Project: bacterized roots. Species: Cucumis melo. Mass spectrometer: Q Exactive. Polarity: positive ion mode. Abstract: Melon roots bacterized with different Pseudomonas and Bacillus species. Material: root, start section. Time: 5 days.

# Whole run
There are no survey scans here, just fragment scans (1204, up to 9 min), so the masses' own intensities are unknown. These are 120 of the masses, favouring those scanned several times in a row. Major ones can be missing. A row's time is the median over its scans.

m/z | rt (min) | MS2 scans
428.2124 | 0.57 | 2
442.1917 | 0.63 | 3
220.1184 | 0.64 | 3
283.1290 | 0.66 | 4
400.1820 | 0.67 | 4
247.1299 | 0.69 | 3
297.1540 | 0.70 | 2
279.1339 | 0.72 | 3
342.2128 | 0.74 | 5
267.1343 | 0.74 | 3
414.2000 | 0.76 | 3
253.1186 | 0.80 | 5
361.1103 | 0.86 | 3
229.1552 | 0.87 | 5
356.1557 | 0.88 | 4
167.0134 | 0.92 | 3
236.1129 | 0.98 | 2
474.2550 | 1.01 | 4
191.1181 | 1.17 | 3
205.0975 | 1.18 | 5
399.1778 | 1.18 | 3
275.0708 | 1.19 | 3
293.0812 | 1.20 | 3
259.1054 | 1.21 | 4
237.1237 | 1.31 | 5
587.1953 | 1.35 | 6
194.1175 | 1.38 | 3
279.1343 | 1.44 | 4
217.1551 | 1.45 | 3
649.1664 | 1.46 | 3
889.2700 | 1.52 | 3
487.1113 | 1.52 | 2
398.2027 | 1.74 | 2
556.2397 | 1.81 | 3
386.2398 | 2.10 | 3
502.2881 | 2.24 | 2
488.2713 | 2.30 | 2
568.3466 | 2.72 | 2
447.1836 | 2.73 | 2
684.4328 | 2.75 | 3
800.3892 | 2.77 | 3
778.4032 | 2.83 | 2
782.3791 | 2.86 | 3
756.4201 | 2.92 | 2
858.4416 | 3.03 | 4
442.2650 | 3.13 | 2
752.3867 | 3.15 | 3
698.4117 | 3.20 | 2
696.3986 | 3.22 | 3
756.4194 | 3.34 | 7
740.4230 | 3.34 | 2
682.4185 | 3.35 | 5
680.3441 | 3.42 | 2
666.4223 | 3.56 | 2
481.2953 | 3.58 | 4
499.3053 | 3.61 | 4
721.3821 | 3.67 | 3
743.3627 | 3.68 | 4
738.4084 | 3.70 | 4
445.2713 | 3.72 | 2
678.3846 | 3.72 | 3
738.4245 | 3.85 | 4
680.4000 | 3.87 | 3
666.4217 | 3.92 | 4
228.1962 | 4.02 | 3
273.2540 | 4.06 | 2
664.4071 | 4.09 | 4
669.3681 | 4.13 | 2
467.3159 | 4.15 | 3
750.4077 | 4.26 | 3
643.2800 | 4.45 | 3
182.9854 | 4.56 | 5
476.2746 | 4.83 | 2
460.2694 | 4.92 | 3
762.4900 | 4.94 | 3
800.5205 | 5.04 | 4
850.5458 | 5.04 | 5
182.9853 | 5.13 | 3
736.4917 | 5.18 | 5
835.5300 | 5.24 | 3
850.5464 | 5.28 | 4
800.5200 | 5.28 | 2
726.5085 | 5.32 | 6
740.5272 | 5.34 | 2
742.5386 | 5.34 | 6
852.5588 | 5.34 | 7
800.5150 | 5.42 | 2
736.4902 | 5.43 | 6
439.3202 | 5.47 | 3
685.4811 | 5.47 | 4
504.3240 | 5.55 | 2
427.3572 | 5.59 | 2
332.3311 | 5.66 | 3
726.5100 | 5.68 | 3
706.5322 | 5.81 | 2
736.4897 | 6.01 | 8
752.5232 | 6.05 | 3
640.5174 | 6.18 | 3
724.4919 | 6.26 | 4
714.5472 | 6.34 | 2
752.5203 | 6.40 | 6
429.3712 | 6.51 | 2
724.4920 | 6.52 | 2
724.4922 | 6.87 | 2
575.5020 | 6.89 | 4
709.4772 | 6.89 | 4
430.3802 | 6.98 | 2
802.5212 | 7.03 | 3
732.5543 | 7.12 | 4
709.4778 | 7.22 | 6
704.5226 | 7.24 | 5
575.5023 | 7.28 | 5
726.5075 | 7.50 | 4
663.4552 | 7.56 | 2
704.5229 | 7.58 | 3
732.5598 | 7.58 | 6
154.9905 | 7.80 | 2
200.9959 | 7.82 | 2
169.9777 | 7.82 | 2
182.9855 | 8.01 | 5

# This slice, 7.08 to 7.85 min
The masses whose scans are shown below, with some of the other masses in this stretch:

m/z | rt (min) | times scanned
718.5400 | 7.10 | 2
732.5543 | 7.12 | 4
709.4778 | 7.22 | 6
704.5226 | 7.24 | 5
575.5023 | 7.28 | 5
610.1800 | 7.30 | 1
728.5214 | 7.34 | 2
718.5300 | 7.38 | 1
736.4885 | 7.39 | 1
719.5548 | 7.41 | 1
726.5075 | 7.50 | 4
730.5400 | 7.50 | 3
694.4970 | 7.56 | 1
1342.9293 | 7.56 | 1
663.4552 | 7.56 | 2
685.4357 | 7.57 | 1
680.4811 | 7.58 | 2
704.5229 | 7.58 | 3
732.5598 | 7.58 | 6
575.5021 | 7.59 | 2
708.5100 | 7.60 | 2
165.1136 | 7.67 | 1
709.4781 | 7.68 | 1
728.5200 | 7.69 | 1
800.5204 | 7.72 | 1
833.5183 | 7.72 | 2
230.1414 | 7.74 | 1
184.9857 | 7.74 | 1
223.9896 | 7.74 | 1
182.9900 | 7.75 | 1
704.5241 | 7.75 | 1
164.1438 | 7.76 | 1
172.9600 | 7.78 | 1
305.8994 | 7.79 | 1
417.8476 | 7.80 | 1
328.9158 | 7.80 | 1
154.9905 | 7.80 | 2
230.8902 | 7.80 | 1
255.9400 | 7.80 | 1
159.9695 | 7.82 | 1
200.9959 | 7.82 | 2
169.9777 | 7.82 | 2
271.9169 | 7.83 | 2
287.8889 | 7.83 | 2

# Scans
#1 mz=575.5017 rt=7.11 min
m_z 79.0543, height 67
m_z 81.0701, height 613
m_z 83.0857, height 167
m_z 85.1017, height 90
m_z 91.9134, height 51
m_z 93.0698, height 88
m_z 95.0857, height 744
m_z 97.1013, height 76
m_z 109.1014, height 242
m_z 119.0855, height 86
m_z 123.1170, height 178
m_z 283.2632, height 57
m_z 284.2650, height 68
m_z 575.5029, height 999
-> Tentative composition C37H67O4+. The call may need more than this one scan. (p = 0.68).
Assigned peaks:
- m/z 79.0543 C6H7+
- m/z 81.0701 C6H9+
- m/z 83.0857 C6H11+
- m/z 85.1017 C6H13+
- m/z 93.0698 C7H9+
- m/z 95.0857 C7H11+
- m/z 97.1013 C7H13+
- m/z 109.1014 C8H13+
- m/z 119.0855 C9H11+
- m/z 123.1170 C9H15+
- m/z 283.2632 C18H35O2+
- m/z 575.5029 C37H67O4+ precursor

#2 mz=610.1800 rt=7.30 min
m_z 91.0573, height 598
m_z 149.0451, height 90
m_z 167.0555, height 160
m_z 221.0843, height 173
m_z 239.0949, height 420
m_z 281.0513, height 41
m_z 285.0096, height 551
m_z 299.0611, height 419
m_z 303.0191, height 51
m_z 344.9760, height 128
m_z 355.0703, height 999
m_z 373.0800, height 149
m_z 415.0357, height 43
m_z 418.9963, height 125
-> Reads as siloxane background ion. (p = 0.95)

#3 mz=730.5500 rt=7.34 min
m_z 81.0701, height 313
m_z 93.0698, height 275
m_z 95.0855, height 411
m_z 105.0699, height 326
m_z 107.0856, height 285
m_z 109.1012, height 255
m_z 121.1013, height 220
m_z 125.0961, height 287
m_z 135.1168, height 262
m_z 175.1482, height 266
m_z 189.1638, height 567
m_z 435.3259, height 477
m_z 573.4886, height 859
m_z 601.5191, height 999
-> Low-mass fragments fit 135.1168 C10H15+, 125.0961 C8H13O+, 121.1013 C9H13+, 109.1012 C8H13+, 107.0856 C8H11+, 105.0699 C8H9+, 95.0855 C7H11+, 93.0698 C7H9+, 81.0701 C6H9+.

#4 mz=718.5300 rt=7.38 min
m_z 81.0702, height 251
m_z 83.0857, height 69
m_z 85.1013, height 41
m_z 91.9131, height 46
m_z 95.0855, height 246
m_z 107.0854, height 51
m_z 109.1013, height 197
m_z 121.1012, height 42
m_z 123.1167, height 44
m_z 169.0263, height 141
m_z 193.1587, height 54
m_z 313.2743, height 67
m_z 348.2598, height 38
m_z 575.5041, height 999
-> Tentative composition C39H75NO8P+. The selected precursor is its M+2 isotope peak. (p = 0.72)

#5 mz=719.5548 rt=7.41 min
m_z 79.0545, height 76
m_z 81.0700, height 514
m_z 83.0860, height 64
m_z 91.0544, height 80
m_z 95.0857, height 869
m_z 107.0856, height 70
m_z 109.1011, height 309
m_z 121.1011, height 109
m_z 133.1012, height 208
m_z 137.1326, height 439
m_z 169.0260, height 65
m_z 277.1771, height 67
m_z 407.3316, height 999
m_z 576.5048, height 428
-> Low-mass fragments fit 137.1326 C10H17+, 133.1012 C10H13+, 121.1011 C9H13+, 109.1011 C8H13+, 107.0856 C8H11+, 95.0857 C7H11+, 91.0544 C7H7+, 83.0860 C6H11+, 81.0700 C6H9+, 79.0545 C6H7+.

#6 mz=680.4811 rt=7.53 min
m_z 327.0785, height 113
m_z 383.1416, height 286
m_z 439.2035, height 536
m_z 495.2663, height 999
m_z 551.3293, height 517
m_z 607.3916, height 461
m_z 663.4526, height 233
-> [M+NH4]+ of C42H63O4P, probably Tris(2,4-di-tert-butylphenyl)phosphate, CC(C)(C)c1ccc(OP(=O)(Oc2ccc(C(C)(C)C)cc2C(C)(C)C)Oc2ccc(C(C)(C)C)cc2C(C)(C)C)c(C(C)(C)C)c1. (p = 0.84).
Assigned peaks:
- m/z 327.0785 C18H16O4P+
- m/z 383.1416 C22H24O4P+
- m/z 439.2035 C26H32O4P+
- m/z 495.2663 C30H40O4P+
- m/z 551.3293 C34H48O4P+
- m/z 607.3916 C38H56O4P+ (C4H11N lost)
- m/z 663.4526 C42H64O4P+ (NH3 lost)
Chance of each structure for C42H63O4P [M+NH4]+:
- 84% Tris(2,4-di-tert-butylphenyl)phosphate, CC(C)(C)c1ccc(OP(=O)(Oc2ccc(C(C)(C)C)cc2C(C)(C)C)Oc2ccc(C(C)(C)C)cc2C(C)(C)C)c(C(C)(C)C)c1
- 16% none of these

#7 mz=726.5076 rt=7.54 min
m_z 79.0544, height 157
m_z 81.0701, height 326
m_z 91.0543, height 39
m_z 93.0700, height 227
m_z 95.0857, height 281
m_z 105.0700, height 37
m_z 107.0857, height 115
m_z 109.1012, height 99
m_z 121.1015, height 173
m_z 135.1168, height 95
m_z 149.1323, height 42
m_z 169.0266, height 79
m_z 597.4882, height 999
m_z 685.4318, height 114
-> [M+NH4]+ of C40H69O8P; a weak lead is CCC=CCC=CCC=CCCCCCCCC(=O)OC(COC(=O)CCCCCCCC=CCC=CCCCCC)COP(=O)(O)OC or something close to it. (p = 0.65).
Assigned peaks:
- m/z 79.0544 C6H7+
- m/z 81.0701 C6H9+
- m/z 93.0700 C7H9+
- m/z 95.0857 C7H11+
- m/z 107.0857 C8H11+
- m/z 109.1012 C8H13+
- m/z 121.1015 C9H13+
- m/z 135.1168 C10H15+
- m/z 149.1323 C11H17+
- m/z 169.0266 C4H10O5P+

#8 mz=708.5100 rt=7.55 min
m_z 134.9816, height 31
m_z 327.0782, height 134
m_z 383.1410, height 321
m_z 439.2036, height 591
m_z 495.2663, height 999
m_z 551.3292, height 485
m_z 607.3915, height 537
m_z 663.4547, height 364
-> Ranked ion formulas (unconfirmed): C46H66N3O3+ 0.18.

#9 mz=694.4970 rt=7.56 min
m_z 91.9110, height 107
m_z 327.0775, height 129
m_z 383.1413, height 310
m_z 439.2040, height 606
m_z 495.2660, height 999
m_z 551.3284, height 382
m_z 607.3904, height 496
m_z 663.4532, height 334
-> Losses from the precursor: CH5N to 663.4532. Ranked ion formulas (unconfirmed): C43H69NO4P+ 0.14.

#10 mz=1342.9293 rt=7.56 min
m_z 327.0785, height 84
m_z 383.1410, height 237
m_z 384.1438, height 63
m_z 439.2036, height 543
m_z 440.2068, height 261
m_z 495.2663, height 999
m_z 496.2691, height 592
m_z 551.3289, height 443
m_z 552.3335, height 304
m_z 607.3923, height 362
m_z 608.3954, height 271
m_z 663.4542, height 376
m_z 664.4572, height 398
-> Elutes with scan 6, and together they fit one molecule, C42H63O4P, as [M+NH4]+ there and [2M+NH4]+ here. So this ion is probably C84H130NO8P2+.

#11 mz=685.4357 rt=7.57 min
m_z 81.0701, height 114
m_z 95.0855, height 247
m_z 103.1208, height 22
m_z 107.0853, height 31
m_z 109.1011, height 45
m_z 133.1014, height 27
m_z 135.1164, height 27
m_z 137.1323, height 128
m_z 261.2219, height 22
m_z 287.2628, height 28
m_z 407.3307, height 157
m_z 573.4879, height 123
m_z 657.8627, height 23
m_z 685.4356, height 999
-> Appears at about the same time as scan 6, and the two masses fit one molecule, C42H63O4P, as [M+NH4]+ there and [M+Na]+ here. [M+Na]+ of C42H63O4P, probably Tris(2,4-di-tert-butylphenyl)phosphate, CC(C)(C)c1ccc(OP(=O)(Oc2ccc(C(C)(C)C)cc2C(C)(C)C)Oc2ccc(C(C)(C)C)cc2C(C)(C)C)c(C(C)(C)C)c1. This ion alone may not settle the call. (p = 0.74).
Assigned peaks:
- m/z 81.0701 C6H9+
- m/z 95.0855 C7H11+
- m/z 107.0853 C8H11+
- m/z 109.1011 C8H13+
- m/z 133.1014 C10H13+
- m/z 135.1164 C10H15+
- m/z 137.1323 C10H17+
- m/z 261.2219 C18H29O+
- m/z 407.3307 C29H43O+
- m/z 685.4356 C42H63NaO4P+ precursor

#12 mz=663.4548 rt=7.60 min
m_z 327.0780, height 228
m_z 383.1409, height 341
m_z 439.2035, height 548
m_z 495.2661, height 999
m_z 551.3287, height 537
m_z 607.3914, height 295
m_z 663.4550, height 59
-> Comes out with scan 6, and the two masses fit one molecule, C42H63O4P, as [M+NH4]+ there and [M+H]+ here. Neutral formula C42H63O4P ([M+H]+); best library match Tris(2,4-di-tert-butylphenyl)phosphate, SMILES CC(C)(C)c1ccc(OP(=O)(Oc2ccc(C(C)(C)C)cc2C(C)(C)C)Oc2ccc(C(C)(C)C)cc2C(C)(C)C)c(C(C)(C)C)c1.
Assigned peaks:
- m/z 383.1409 C22H24O4P+
- m/z 439.2035 C26H32O4P+
- m/z 495.2661 C30H40O4P+
- m/z 551.3287 C34H48O4P+
- m/z 607.3914 C38H56O4P+ (C4H8 lost)
- m/z 663.4550 C42H64O4P+ precursor

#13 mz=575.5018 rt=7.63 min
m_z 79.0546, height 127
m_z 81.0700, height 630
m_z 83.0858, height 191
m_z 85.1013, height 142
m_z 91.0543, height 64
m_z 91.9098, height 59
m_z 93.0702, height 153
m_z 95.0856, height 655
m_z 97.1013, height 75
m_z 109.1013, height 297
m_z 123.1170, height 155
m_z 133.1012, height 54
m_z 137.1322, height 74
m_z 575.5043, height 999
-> Tentative composition C37H67O4+. The call may need more than this one scan. (p = 0.67).
Assigned peaks:
- m/z 79.0546 C6H7+
- m/z 81.0700 C6H9+
- m/z 83.0858 C6H11+
- m/z 85.1013 C6H13+
- m/z 91.0543 C7H7+
- m/z 93.0702 C7H9+
- m/z 95.0856 C7H11+
- m/z 97.1013 C7H13+
- m/z 109.1013 C8H13+
- m/z 123.1170 C9H15+
- m/z 133.1012 C10H13+
- m/z 137.1322 C10H17+
- m/z 575.5043 C37H67O4+ precursor

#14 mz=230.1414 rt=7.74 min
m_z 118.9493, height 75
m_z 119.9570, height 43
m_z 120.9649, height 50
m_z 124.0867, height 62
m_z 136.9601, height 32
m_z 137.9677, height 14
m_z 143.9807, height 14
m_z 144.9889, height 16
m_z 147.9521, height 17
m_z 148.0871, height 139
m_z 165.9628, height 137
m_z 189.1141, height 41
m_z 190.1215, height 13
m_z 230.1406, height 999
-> Tentative composition C12H16N5+. The call may need more than this one scan.

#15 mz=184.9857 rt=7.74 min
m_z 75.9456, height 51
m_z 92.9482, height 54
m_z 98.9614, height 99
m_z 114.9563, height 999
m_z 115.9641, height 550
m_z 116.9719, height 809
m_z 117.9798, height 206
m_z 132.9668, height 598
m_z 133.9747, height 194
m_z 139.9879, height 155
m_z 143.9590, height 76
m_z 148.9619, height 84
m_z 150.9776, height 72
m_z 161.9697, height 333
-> Reads as inorganic or metal-containing ion. (p = 0.80)

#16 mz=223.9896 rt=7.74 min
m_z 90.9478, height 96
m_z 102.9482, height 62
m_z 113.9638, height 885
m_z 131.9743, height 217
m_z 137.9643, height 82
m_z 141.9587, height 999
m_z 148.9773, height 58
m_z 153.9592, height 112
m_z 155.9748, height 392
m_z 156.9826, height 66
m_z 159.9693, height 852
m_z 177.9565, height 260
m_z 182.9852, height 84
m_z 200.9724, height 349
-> Reads as inorganic or metal-containing ion. (p = 0.80)

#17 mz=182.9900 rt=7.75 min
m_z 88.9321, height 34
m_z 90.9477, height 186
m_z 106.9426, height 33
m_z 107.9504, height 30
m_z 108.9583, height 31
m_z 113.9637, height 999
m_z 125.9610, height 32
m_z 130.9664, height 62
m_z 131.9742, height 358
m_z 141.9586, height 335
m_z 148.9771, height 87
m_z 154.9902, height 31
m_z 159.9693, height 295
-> Reads as inorganic or metal-containing ion. (p = 0.80)

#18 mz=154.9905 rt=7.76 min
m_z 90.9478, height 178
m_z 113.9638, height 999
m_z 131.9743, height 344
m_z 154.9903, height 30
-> Reads as inorganic or metal-containing ion. (p = 0.80)

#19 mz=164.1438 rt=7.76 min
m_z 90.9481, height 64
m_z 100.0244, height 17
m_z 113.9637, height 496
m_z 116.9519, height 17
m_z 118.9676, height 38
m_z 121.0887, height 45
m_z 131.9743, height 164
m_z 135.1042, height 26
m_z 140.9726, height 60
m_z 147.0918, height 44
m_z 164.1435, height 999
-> Tentative composition C11H18N+. The call may need more than this one scan.

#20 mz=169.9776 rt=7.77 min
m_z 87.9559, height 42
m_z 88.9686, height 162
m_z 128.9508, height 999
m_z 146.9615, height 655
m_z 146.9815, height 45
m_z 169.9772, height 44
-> Reads as inorganic or metal-containing ion. (p = 0.80)

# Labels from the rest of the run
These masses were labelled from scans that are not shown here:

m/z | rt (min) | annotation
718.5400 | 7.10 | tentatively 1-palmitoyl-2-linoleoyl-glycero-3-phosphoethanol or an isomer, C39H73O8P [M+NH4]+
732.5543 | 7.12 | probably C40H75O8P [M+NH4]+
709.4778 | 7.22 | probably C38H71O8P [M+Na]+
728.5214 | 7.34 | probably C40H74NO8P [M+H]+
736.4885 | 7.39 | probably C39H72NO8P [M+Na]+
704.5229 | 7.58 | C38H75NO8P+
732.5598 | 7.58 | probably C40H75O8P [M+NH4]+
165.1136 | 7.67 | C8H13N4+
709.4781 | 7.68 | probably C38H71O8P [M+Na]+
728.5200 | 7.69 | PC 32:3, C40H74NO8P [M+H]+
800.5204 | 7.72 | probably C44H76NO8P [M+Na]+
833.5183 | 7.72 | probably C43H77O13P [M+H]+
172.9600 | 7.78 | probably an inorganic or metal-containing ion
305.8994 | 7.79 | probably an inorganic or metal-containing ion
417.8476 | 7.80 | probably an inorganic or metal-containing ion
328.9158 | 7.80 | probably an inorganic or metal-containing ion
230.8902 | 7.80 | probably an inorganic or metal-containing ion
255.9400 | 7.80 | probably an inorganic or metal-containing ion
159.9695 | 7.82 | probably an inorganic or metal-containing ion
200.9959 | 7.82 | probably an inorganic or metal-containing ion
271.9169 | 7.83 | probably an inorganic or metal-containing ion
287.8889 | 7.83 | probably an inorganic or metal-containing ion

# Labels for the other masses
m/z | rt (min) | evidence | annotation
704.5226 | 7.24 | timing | probably [M+NH4]+ of the molecule that gives 709.4778 (C38H71O8P)
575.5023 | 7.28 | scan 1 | tentatively C37H67O4+
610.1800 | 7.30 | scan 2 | probably a siloxane background ion
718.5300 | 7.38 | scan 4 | perhaps an isotope peak of C39H75NO8P+
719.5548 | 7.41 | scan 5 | unknown
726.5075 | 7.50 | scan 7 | tentatively CCC=CCC=CCC=CCCCCCCCC(=O)OC(COC(=O)CCCCCCCC=CCC=CCCCCC)COP(=O)(O)OC or an isomer, C40H69O8P [M+NH4]+
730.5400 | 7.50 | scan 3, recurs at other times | unknown (perhaps background, or a peak's tail)
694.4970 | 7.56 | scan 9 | unknown
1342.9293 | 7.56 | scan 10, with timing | probably [2M+NH4]+ of the molecule that gives 663.4552 (putatively Tris(2,4-di-tert-butylphenyl)phosphate), usually a lab contaminant
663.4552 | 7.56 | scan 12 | putatively Tris(2,4-di-tert-butylphenyl)phosphate, C42H63O4P [M+H]+, usually a lab contaminant
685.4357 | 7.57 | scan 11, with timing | probably [M+Na]+ of the molecule that gives 663.4552 (putatively Tris(2,4-di-tert-butylphenyl)phosphate), usually a lab contaminant
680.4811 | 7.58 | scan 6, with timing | probably [M+NH4]+ of the molecule that gives 663.4552 (putatively Tris(2,4-di-tert-butylphenyl)phosphate), usually a lab contaminant
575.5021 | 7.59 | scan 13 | tentatively C37H67O4+
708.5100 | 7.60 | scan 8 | unknown
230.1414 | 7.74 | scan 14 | tentatively C12H16N5+
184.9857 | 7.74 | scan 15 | probably an inorganic or metal-containing ion
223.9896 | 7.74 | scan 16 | probably an inorganic or metal-containing ion
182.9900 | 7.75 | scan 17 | probably an inorganic or metal-containing ion
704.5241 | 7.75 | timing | probably [M+NH4]+ of the molecule that gives 709.4781 (C38H71O8P)
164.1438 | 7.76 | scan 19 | tentatively C11H18N+
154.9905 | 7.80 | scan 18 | probably an inorganic or metal-containing ion
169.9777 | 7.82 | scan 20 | probably an inorganic or metal-containing ion

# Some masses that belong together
- At 7.22 min, 2 masses probably come from one molecule, C38H71O8P: 709.4778 [M+Na]+ and 704.5226 [M+NH4]+.
- At 7.56 min, 4 masses probably come from one molecule, putatively Tris(2,4-di-tert-butylphenyl)phosphate (C42H63O4P), usually a lab contaminant: 663.4552 [M+H]+, 685.4357 [M+Na]+, 680.4811 [M+NH4]+ and 1342.9293 [2M+NH4]+.
- At 7.68 min, 2 masses probably come from one molecule, C38H71O8P: 709.4781 [M+Na]+ and 704.5241 [M+NH4]+.